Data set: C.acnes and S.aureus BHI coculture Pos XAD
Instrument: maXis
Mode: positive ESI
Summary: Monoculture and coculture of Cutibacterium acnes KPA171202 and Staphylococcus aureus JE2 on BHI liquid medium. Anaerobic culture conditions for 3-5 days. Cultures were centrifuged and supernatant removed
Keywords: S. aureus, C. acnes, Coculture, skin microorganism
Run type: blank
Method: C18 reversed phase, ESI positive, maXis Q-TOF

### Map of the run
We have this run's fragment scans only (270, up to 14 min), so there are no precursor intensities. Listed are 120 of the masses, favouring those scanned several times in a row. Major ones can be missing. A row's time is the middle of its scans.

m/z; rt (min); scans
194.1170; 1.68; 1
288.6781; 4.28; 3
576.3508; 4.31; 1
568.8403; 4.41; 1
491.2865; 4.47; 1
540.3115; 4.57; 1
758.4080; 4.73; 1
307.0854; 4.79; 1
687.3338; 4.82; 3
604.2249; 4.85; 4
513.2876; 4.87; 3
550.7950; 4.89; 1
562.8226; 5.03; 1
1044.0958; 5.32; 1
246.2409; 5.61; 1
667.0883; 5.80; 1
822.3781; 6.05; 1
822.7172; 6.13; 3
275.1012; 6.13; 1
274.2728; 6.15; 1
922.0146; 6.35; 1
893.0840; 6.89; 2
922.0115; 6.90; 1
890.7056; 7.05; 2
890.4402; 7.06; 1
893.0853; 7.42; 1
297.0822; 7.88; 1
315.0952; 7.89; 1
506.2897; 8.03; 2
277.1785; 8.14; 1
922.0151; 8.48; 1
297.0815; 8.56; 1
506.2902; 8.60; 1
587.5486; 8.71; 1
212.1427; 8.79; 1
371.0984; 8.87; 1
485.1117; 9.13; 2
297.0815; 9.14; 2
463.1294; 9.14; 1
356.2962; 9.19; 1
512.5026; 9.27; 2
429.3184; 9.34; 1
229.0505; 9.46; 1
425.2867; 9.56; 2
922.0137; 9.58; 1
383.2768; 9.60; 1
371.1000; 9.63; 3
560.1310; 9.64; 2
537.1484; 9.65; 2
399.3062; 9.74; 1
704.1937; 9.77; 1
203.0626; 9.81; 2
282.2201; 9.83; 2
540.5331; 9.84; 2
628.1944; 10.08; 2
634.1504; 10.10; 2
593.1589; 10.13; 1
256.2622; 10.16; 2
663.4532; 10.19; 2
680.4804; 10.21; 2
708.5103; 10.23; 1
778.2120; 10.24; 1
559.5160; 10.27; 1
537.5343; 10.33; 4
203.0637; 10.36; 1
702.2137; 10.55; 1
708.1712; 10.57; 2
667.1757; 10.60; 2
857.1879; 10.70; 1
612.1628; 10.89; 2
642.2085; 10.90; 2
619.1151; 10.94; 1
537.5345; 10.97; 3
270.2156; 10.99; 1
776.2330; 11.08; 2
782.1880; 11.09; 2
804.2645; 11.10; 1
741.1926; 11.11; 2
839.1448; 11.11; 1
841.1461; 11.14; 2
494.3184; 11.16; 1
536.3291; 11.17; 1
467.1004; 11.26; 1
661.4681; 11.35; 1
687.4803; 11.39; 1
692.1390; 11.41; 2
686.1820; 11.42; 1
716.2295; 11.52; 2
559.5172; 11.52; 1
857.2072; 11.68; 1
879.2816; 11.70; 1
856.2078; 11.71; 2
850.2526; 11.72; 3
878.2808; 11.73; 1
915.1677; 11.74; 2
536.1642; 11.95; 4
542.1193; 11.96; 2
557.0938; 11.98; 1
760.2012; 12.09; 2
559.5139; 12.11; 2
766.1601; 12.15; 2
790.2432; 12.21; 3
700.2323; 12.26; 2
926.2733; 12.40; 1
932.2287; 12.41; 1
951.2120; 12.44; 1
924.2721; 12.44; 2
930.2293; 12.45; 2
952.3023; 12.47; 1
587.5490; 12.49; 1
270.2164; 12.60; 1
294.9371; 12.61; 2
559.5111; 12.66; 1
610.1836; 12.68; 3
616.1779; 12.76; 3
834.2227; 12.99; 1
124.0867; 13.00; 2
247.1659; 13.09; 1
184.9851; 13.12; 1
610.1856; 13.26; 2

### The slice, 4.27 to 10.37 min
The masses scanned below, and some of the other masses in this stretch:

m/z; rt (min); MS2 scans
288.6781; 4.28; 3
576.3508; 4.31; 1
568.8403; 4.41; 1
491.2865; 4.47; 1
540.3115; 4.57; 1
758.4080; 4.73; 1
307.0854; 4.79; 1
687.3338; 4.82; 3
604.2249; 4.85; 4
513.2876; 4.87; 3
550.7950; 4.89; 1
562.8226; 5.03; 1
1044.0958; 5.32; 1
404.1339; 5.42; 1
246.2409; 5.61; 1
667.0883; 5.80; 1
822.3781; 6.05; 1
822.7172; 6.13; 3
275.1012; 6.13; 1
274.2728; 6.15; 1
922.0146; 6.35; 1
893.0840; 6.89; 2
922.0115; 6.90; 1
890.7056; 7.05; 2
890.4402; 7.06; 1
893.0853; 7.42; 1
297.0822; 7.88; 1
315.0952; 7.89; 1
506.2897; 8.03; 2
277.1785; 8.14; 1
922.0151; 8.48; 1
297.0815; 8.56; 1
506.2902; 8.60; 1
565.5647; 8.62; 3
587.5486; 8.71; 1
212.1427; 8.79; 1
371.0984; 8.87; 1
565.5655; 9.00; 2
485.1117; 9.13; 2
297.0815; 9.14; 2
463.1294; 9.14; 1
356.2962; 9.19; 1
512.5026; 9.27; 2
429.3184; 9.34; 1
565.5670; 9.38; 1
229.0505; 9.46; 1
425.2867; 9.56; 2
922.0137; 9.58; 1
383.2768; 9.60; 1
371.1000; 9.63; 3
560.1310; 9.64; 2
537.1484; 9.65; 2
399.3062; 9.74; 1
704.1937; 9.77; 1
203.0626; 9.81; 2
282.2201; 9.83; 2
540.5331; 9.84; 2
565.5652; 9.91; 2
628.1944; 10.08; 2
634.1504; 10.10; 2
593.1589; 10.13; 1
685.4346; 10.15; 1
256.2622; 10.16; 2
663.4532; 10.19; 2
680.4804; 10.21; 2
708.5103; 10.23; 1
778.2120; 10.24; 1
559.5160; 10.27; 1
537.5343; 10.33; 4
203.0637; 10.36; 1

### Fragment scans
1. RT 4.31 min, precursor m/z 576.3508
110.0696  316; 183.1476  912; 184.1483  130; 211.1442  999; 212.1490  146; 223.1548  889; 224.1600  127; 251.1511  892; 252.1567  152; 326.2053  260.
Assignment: Ion C28H46N7O6+, likely [M+H]+ of C28H45N7O6; structure open. Class: Polypeptides.
Peak formulas, by exact mass: m/z 326.2053 C16H28N3O4+; m/z 251.1511 C14H21NO3+•; m/z 223.1548 C11H19N4O+; m/z 211.1442 C11H19N2O2+; m/z 183.1476 C10H19N2O+
Ranked candidates for C28H45N7O6 [M+H]+: CC(C)CC(NC(=O)C1CCCN1C(=O)C(CC(C)C)NC(=O)C(N)Cc1cnc[nH]1)C(=O)N1CCCC1C(=O)O, p=0.13; CCC(C)C(NC(=O)C1CCCN1C(=O)C(NC(=O)C(N)Cc1cnc[nH]1)C(C)CC)C(=O)N1CCCC1C(=O)O (in silico), p=0.04; CCC(C)C(NC(=O)C(N)Cc1cnc[nH]1)C(=O)N1CCCC1C(=O)NC(CC(C)C)C(=O)N1CCCC1C(=O)O (in silico), p=0.03; something else, p=0.80

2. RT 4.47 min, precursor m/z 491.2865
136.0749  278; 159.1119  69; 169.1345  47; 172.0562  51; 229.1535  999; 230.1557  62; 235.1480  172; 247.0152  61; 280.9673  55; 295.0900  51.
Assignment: Ion C25H39N4O6+, likely [M+H]+ of C25H38N4O6; structure open. Class: Carboxylic acids and derivatives.
Peak formulas, by exact mass: m/z 295.0900 C13H15N2O6+; m/z 235.1480 C18H19+; m/z 229.1535 C11H21N2O3+; m/z 159.1119 C7H15N2O2+; m/z 136.0749 C8H10NO+
Ranked candidates for C25H38N4O6 [M+H]+: tyrosyl-l-valyl-l-prolyl-l-leucine, CC(C)CC(NC(=O)C1CCCN1C(=O)C(NC(=O)C(N)Cc1ccc(O)cc1)C(C)C)C(=O)O, p=0.46; CCC(C)C(NC(=O)C1CCCN1C(=O)C(NC(=O)C(N)Cc1ccc(O)cc1)C(C)C)C(=O)O (in silico), p=0.09; something else, p=0.45

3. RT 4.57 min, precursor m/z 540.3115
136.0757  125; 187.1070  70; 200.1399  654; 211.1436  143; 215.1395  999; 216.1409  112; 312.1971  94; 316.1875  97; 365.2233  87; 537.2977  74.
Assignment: Small ions: 136.0757 C8H10NO+.

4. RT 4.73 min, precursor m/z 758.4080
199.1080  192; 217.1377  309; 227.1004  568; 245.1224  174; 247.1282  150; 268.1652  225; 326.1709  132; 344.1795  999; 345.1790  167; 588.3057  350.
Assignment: Ion C37H56N7O10+, likely [M+H]+ of C37H55N7O10; structure open. Class: Carboxylic acids and derivatives.
Peak formulas, by exact mass: m/z 588.3057 C34H42N3O6+; m/z 344.1795 C15H26N3O6+; m/z 268.1652 C13H22N3O3+; m/z 199.1080 C9H15N2O3+
Ranked candidates for C37H55N7O10 [M+H]+: CC(NC(=O)C(N)C(C)C)C(=O)N1CCCC1C(=O)NC(Cc1ccccc1)C(=O)N1CCCC1C(=O)NC(CCC(=O)O)C(=O)NC(C(=O)O)C(C)C (in silico), p=0.22; something else, p=0.78

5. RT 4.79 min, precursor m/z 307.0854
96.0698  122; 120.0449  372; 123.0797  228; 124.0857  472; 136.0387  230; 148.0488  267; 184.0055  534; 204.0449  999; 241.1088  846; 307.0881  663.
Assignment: Small ions: 124.0857 C6H10N3+. Tentative formulas, best first: C13H15N4O3S+ 0.47.

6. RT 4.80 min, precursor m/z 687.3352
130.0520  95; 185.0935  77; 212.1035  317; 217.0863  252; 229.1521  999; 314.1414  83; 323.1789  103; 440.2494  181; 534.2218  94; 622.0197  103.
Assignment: Level 4: C37H41F3N8O2 | [M+H]+.
Peak formulas, by exact mass: m/z 217.0863 C11H10FN4+; m/z 212.1035 C7H11FN7+; m/z 185.0935 C6H10FN6+

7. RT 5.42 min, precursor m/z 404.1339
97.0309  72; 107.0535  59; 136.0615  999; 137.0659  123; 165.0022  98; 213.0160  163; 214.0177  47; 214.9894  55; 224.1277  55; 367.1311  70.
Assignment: [M+H]+ of C14H22N5O7P; a weak lead is B-Factor, CCCCOP(=O)(O)OC1C(CO)OC(n2cnc3c(N)ncnc32)C1O or something close to it.
Peak formulas, by exact mass: m/z 136.0615 C5H6N5+
Ranked candidates for C14H22N5O7P [M+H]+: B-Factor, CCCCOP(=O)(O)OC1C(CO)OC(n2cnc3c(N)ncnc32)C1O, p=0.25; something else, p=0.75

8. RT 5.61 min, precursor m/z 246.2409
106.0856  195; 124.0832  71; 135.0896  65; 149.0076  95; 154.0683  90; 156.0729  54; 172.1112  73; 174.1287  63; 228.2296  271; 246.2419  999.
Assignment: Best ion formula, uncertain: C14H32NO2+.

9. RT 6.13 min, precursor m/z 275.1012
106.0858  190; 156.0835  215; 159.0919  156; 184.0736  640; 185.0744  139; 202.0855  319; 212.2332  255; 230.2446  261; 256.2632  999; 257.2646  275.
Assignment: Small ions: 106.0858 C4H12NO2+.

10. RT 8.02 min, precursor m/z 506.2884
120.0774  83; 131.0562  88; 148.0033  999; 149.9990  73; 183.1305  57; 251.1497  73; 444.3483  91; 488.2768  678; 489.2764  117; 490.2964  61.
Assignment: Ion C26H45NNaO5S+, likely [M+Na]+ of C26H45NO5S; structure open. Class: Steroids and steroid derivatives.
Peak formulas, by exact mass: m/z 488.2768 C26H43NNaO4S+; m/z 120.0774 C6H11NNa+
Ranked candidates for C26H45NO5S [M+Na]+: CC(CCC(=O)NCCS(=O)(=O)O)C1CCC2C3C(O)CC4CCCCC4(C)C3CCC12C, p=0.08; CC(CCC(=O)NCCS(=O)(=O)O)C1CCC2C3CCC4CC(O)CCC4(C)C3CC(C)C12, p=0.04; something else, p=0.88

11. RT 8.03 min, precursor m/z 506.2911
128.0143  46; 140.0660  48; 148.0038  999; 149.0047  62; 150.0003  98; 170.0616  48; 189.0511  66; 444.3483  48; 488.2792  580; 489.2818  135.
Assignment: Ion C26H45NNaO5S+, likely [M+Na]+ of C26H45NO5S; structure open. Class: Steroids and steroid derivatives.
Peak formulas, by exact mass: m/z 488.2792 C26H43NNaO4S+; m/z 189.0511 C9H10NaO3+; m/z 150.0003 C7H4NOS+; m/z 148.0038 C2H7NNaO3S+; m/z 128.0143 C3H7NNaOS+
Ranked candidates for C26H45NO5S [M+Na]+: CC(CCC(=O)NCCS(=O)(=O)O)C1CCC2C3C(O)CC4CCCCC4(C)C3CCC12C, p=0.08; CC(CCC(=O)NCCS(=O)(=O)O)C1CCC2C3CCC4CC(O)CCC4(C)C3CC(C)C12, p=0.04; something else, p=0.88

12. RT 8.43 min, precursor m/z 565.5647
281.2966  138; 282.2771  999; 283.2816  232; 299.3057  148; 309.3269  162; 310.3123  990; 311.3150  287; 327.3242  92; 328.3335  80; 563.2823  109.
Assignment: Composition C36H73N2O2+; not identified further. A better scan would help confirm this.

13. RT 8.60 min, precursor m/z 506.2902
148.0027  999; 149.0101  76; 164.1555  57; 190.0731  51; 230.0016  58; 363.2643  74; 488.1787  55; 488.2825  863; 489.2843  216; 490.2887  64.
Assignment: Ion C26H45NNaO5S+, likely [M+Na]+ of C26H45NO5S; structure open.

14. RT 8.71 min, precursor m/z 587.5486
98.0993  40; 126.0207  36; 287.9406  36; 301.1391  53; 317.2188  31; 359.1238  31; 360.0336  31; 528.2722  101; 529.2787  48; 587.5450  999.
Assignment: Best ion formula, uncertain: C36H72N2NaO2+. Another ion of the same compound would help confirm this.

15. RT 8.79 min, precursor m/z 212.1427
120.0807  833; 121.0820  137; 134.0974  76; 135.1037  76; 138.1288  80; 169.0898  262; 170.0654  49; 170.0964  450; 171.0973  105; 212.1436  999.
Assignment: Tentatively N-phenyl-4-propan-2-ylaniline, CC(C)c1ccc(Nc2ccccc2)cc1 (C15H17N, [M+H]+). Class: Benzene and substituted derivatives. A better scan would help confirm this.
Peak formulas, by exact mass: m/z 212.1436 C15H18N+ (precursor); m/z 170.0964 C12H12N+; m/z 120.0807 C8H10N+
Ranked candidates for C15H17N [M+H]+: N-phenyl-4-propan-2-ylaniline, CC(C)c1ccc(Nc2ccccc2)cc1, p=0.51; something else, p=0.49

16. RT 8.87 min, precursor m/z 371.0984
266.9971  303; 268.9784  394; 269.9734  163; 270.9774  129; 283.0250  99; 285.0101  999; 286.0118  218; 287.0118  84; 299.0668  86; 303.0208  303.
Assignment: Likely siloxane background ion.

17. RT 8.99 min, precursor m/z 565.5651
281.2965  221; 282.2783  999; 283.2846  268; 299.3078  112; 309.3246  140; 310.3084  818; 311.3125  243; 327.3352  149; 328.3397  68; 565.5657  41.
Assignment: [M+H]+ of C36H72N2O2; probably N-[2-(hexadecanoylamino)ethyl]octadecanamide, CCCCCCCCCCCCCCCCCC(=O)NCCNC(=O)CCCCCCCCCCCCCCC or a near isomer. Class: Fatty Acyls.
Peak formulas, by exact mass: m/z 565.5657 C36H73N2O2+ (precursor); m/z 327.3352 C20H43N2O+; m/z 310.3084 C20H40NO+; m/z 309.3246 C20H41N2+; m/z 282.2783 C18H36NO+

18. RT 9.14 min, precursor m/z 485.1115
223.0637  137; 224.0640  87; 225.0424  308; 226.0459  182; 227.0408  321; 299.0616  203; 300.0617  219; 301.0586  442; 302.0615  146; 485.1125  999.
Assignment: Likely siloxane background ion.

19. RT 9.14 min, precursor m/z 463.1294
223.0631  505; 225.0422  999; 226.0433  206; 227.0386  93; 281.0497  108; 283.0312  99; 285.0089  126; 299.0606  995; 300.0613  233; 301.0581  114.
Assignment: Unknown.

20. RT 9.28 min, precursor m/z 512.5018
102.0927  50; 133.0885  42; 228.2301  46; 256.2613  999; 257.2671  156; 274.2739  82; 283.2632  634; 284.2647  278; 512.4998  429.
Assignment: Composition C32H66NO3+; not identified further. A better scan would help confirm this.
Peak formulas, by exact mass: m/z 512.4998 C32H66NO3+ (precursor); m/z 283.2632 C18H35O2+; m/z 274.2739 C16H36NO2+; m/z 256.2613 C16H34NO+; m/z 228.2301 C14H30NO+

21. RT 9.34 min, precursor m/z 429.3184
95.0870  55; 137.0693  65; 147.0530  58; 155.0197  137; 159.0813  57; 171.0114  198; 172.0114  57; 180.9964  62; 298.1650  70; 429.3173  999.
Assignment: Best ion formula, uncertain: C22H46NaO6+. Another ion of the same compound would help confirm this.

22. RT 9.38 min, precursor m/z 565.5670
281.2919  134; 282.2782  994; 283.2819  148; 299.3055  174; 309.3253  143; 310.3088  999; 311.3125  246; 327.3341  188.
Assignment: [M+H]+ of C36H72N2O2; probably N-[2-(hexadecanoylamino)ethyl]octadecanamide, CCCCCCCCCCCCCCCCCC(=O)NCCNC(=O)CCCCCCCCCCCCCCC or a near isomer. Class: Fatty Acyls.
Peak formulas, by exact mass: m/z 327.3341 C20H43N2O+; m/z 310.3088 C20H40NO+; m/z 309.3253 C20H41N2+; m/z 299.3055 C18H39N2O+; m/z 282.2782 C18H36NO+

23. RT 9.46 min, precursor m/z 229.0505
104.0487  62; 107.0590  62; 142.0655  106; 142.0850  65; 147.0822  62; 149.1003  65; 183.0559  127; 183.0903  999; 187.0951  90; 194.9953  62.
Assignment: Not annotated.

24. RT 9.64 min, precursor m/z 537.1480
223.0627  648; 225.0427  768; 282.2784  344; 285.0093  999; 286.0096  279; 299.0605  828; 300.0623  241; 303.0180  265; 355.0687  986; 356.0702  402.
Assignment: Likely siloxane background ion.

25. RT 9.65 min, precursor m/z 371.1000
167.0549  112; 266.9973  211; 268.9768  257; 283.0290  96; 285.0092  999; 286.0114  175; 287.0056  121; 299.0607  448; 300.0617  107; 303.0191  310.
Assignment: Likely siloxane background ion.

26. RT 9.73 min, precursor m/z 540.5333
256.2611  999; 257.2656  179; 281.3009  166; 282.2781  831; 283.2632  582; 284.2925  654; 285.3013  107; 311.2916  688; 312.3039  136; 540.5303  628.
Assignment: Composition C34H70NO3+; not identified further.
Peak formulas, by exact mass: m/z 540.5303 C34H70NO3+ (precursor); m/z 311.2916 C20H39O2+; m/z 284.2925 C18H38NO+; m/z 283.2632 C18H35O2+; m/z 282.2781 C18H36NO+; m/z 256.2611 C16H34NO+

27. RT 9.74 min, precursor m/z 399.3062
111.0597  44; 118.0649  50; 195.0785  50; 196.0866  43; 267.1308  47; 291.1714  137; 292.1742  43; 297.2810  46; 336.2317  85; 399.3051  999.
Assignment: Best ion formula, uncertain: C21H44NaO5+. Another ion of the same compound would help confirm this.

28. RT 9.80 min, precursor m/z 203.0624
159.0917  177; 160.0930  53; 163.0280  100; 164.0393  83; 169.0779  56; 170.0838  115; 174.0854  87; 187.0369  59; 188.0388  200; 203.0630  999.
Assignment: Composition C11H11N2S+; not identified further. A better scan would help confirm this.
Peak formulas, by exact mass: m/z 203.0630 C11H11N2S+ (precursor); m/z 188.0388 C10H8N2S+•; m/z 170.0838 C11H10N2+•; m/z 164.0393 C8H8N2S+•; m/z 159.0917 C10H11N2+
Ranked candidates for C11H10N2S [M+H]+: 1,6-dimethyl-[1,3]thiazolo[3,2-a]benzimidazole, Cc1ccc2c(c1)nc1scc(C)n12, p=0.11; Cc1ccc2nc3scc(C)n3c2c1 (in silico), p=0.04; something else, p=0.85

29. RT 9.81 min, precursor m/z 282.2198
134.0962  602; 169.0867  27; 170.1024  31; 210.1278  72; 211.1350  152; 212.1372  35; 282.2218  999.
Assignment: Tentatively DBDPA, CC(C)(C)c1ccc(Nc2ccc(C(C)(C)C)cc2)cc1 (C20H27N, [M+H]+). A better scan would help confirm this.
Peak formulas, by exact mass: m/z 282.2218 C20H28N+ (precursor); m/z 211.1350 C15H17N+•; m/z 210.1278 C15H16N+; m/z 134.0962 C9H12N+
Ranked candidates for C20H27N [M+H]+: DBDPA, CC(C)(C)c1ccc(Nc2ccc(C(C)(C)C)cc2)cc1, p=0.63; N-phenyl-4-(2,4,4-trimethylpentan-2-yl)aniline, CC(C)(C)CC(C)(C)c1ccc(Nc2ccccc2)cc1, p=0.17; something else, p=0.20

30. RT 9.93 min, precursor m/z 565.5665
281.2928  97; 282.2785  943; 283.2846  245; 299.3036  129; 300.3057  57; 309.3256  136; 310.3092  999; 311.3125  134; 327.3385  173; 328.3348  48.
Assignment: [M+H]+ of C36H72N2O2; probably N-[2-(hexadecanoylamino)ethyl]octadecanamide, CCCCCCCCCCCCCCCCCC(=O)NCCNC(=O)CCCCCCCCCCCCCCC or a near isomer. Class: Fatty Acyls.
Peak formulas, by exact mass: m/z 310.3092 C20H40NO+; m/z 309.3256 C20H41N2+; m/z 299.3036 C18H39N2O+; m/z 282.2785 C18H36NO+; m/z 281.2928 C18H37N2+

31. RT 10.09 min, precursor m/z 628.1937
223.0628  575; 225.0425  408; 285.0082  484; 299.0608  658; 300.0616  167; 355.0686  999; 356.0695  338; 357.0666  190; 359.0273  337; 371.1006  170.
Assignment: Likely siloxane background ion.

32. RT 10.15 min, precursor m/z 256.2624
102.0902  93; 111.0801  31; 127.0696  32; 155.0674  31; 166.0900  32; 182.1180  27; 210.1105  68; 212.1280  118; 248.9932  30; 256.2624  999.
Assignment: Best ion formula, uncertain: C16H34NO+. A better scan would help confirm this.

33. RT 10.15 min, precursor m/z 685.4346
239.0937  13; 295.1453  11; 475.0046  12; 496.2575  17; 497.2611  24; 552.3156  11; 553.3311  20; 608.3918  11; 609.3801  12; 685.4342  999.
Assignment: Best ion formula, uncertain: C42H63NaO4P+. Another ion of the same compound would help confirm this.

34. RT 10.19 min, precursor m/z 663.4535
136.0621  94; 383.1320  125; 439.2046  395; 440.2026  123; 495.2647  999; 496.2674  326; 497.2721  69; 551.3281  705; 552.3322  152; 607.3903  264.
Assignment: Putatively Tris(2,4-di-tert-butylphenyl)phosphate (C42H63O4P, [M+H]+): c1(C(C)(C)C)ccc(OP(=O)(Oc2ccc(C(C)(C)C)cc2C(C)(C)C)Oc2ccc(C(C)(C)C)cc2C(C)(C)C)c(C(C)(C)C)c1.
Peak formulas, by exact mass: m/z 607.3903 C38H56O4P+; m/z 551.3281 C34H48O4P+; m/z 495.2647 C30H40O4P+; m/z 439.2046 C26H32O4P+

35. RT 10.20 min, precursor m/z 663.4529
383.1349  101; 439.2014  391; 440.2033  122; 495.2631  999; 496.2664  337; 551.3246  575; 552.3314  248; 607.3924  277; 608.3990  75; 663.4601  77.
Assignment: Putatively Tris(2,4-di-tert-butylphenyl)phosphate (C42H63O4P, [M+H]+): CC(C)(C)c1ccc(OP(=O)(Oc2ccc(C(C)(C)C)cc2C(C)(C)C)Oc2ccc(C(C)(C)C)cc2C(C)(C)C)c(C(C)(C)C)c1. Compound class: Organic acids and derivatives / Organic phosphoric acids and derivatives.
Peak formulas, by exact mass: m/z 607.3924 C38H56O4P+; m/z 552.3314 C34H49O4P+•; m/z 551.3246 C34H48O4P+; m/z 495.2631 C30H40O4P+; m/z 439.2014 C26H32O4P+

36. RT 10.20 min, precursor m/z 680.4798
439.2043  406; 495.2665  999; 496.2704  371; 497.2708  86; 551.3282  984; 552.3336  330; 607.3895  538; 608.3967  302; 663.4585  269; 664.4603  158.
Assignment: Comes out with scan 34, and together they fit one molecule, C42H63O4P, as [M+H]+ there and [M+NH4]+ here. [M+NH4]+ of C42H63O4P, probably Tris(2,4-di-tert-butylphenyl)phosphate, CC(C)(C)c1ccc(OP(=O)(Oc2ccc(C(C)(C)C)cc2C(C)(C)C)Oc2ccc(C(C)(C)C)cc2C(C)(C)C)c(C(C)(C)C)c1. Class: Organic phosphoric acids and derivatives.
Peak formulas, by exact mass: m/z 664.4603 C42H65O4P+•; m/z 608.3967 C38H57O4P+•; m/z 607.3895 C38H56O4P+; m/z 551.3282 C34H48O4P+; m/z 495.2665 C30H40O4P+; m/z 439.2043 C26H32O4P+
Ranked candidates for C42H63O4P [M+NH4]+: Tris(2,4-di-tert-butylphenyl)phosphate, CC(C)(C)c1ccc(OP(=O)(Oc2ccc(C(C)(C)C)cc2C(C)(C)C)Oc2ccc(C(C)(C)C)cc2C(C)(C)C)c(C(C)(C)C)c1, p=0.84; something else, p=0.16

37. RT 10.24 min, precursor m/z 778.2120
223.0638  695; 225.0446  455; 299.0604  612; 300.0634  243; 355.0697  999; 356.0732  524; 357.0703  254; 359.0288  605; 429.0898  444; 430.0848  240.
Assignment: Likely siloxane background ion.

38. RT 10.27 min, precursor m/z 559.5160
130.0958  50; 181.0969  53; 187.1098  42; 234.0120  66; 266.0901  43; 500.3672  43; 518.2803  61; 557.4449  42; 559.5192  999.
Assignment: Composition C34H68N2NaO2+; not identified further. Another ion of the same compound would help confirm this.

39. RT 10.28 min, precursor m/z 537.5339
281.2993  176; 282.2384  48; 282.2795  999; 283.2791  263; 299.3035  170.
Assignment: [M+H]+ of C34H68N2O2; a weak lead is N-[2-(hexadecanoylamino)ethyl]hexadecanamide, CCCCCCCCCCCCCCCC(=O)NCCNC(=O)CCCCCCCCCCCCCCC or something close to it. A better scan would help confirm this.
Peak formulas, by exact mass: m/z 299.3035 C18H39N2O+; m/z 282.2795 C18H36NO+

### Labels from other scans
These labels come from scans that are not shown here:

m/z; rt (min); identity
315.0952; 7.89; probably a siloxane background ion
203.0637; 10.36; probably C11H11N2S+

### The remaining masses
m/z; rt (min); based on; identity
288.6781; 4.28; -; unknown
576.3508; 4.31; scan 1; probably C28H45N7O6 [M+H]+
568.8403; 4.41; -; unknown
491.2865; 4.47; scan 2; probably C25H38N4O6 [M+H]+
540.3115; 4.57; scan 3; unknown
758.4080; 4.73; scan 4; probably C37H55N7O10 [M+H]+
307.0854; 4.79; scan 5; unknown
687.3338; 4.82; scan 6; probably C37H41F3N8O2 [M+H]+
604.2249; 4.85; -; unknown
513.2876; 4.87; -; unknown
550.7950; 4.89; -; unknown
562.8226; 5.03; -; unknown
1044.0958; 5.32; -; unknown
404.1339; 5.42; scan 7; tentatively B-Factor or an isomer, C14H22N5O7P [M+H]+
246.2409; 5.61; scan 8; tentatively C14H32NO2+
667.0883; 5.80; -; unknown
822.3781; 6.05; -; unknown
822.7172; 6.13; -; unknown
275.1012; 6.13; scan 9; unknown
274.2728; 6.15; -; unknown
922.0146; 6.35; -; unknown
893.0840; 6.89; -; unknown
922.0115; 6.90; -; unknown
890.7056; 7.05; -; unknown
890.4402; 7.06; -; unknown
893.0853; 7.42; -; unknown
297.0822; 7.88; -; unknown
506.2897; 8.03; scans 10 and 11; probably C26H45NO5S [M+Na]+
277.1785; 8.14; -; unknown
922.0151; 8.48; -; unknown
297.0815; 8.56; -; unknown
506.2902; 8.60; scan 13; probably C26H45NO5S [M+Na]+
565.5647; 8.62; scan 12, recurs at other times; probably C36H73N2O2+ (perhaps background, or a peak's tail)
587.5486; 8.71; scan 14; tentatively C36H72N2NaO2+
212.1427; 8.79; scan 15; tentatively N-phenyl-4-propan-2-ylaniline, C15H17N [M+H]+, usually a lab contaminant
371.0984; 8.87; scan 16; probably a siloxane background ion
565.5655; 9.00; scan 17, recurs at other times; likely N-[2-(hexadecanoylamino)ethyl]octadecanamide or an isomer, C36H72N2O2 [M+H]+, usually a lab contaminant (perhaps background, or a peak's tail)
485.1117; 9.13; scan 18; probably a siloxane background ion
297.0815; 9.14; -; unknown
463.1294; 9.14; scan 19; unknown
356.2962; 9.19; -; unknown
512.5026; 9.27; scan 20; probably C32H66NO3+
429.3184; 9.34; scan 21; tentatively C22H46NaO6+
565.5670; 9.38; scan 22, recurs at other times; likely N-[2-(hexadecanoylamino)ethyl]octadecanamide or an isomer, C36H72N2O2 [M+H]+, usually a lab contaminant (perhaps background, or a peak's tail)
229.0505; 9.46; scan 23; unknown
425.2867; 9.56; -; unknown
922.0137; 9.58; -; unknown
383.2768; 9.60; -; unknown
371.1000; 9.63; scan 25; probably a siloxane background ion
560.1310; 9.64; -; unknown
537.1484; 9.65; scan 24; probably a siloxane background ion
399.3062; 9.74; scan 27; tentatively C21H44NaO5+
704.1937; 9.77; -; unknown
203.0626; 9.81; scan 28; probably C11H11N2S+
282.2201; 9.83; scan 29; tentatively DBDPA, C20H27N [M+H]+, usually a lab contaminant
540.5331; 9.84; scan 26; C34H70NO3+
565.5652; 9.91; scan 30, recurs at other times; likely N-[2-(hexadecanoylamino)ethyl]octadecanamide or an isomer, C36H72N2O2 [M+H]+, usually a lab contaminant (perhaps background, or a peak's tail)
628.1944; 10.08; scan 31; probably a siloxane background ion
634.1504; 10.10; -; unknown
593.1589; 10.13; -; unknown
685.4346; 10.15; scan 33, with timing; probably [M+Na]+ of the molecule that gives 663.4532 (putatively Tris(2,4-di-tert-butylphenyl)phosphate), usually a lab contaminant
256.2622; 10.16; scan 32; tentatively C16H34NO+
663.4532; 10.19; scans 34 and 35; putatively Tris(2,4-di-tert-butylphenyl)phosphate, C42H63O4P [M+H]+, usually a lab contaminant
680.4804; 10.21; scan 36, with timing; probably [M+NH4]+ of the molecule that gives 663.4532 (putatively Tris(2,4-di-tert-butylphenyl)phosphate), usually a lab contaminant
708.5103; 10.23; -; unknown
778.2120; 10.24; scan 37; probably a siloxane background ion
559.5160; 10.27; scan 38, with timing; probably [M+Na]+ of the molecule that gives 537.5343 (tentatively N-[2-(hexadecanoylamino)ethyl]hexadecanamide or an isomer), usually a lab contaminant
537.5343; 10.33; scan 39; tentatively N-[2-(hexadecanoylamino)ethyl]hexadecanamide or an isomer, C34H68N2O2 [M+H]+, usually a lab contaminant

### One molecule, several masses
- At 10.19 min, 3 masses probably come from one molecule, putatively Tris(2,4-di-tert-butylphenyl)phosphate (C42H63O4P), usually a lab contaminant: 663.4532 [M+H]+, 685.4346 [M+Na]+ and 680.4804 [M+NH4]+.
- At 10.33 min, 2 masses probably come from one molecule, tentatively N-[2-(hexadecanoylamino)ethyl]hexadecanamide or an isomer (C34H68N2O2), usually a lab contaminant: 537.5343 [M+H]+ and 559.5160 [M+Na]+.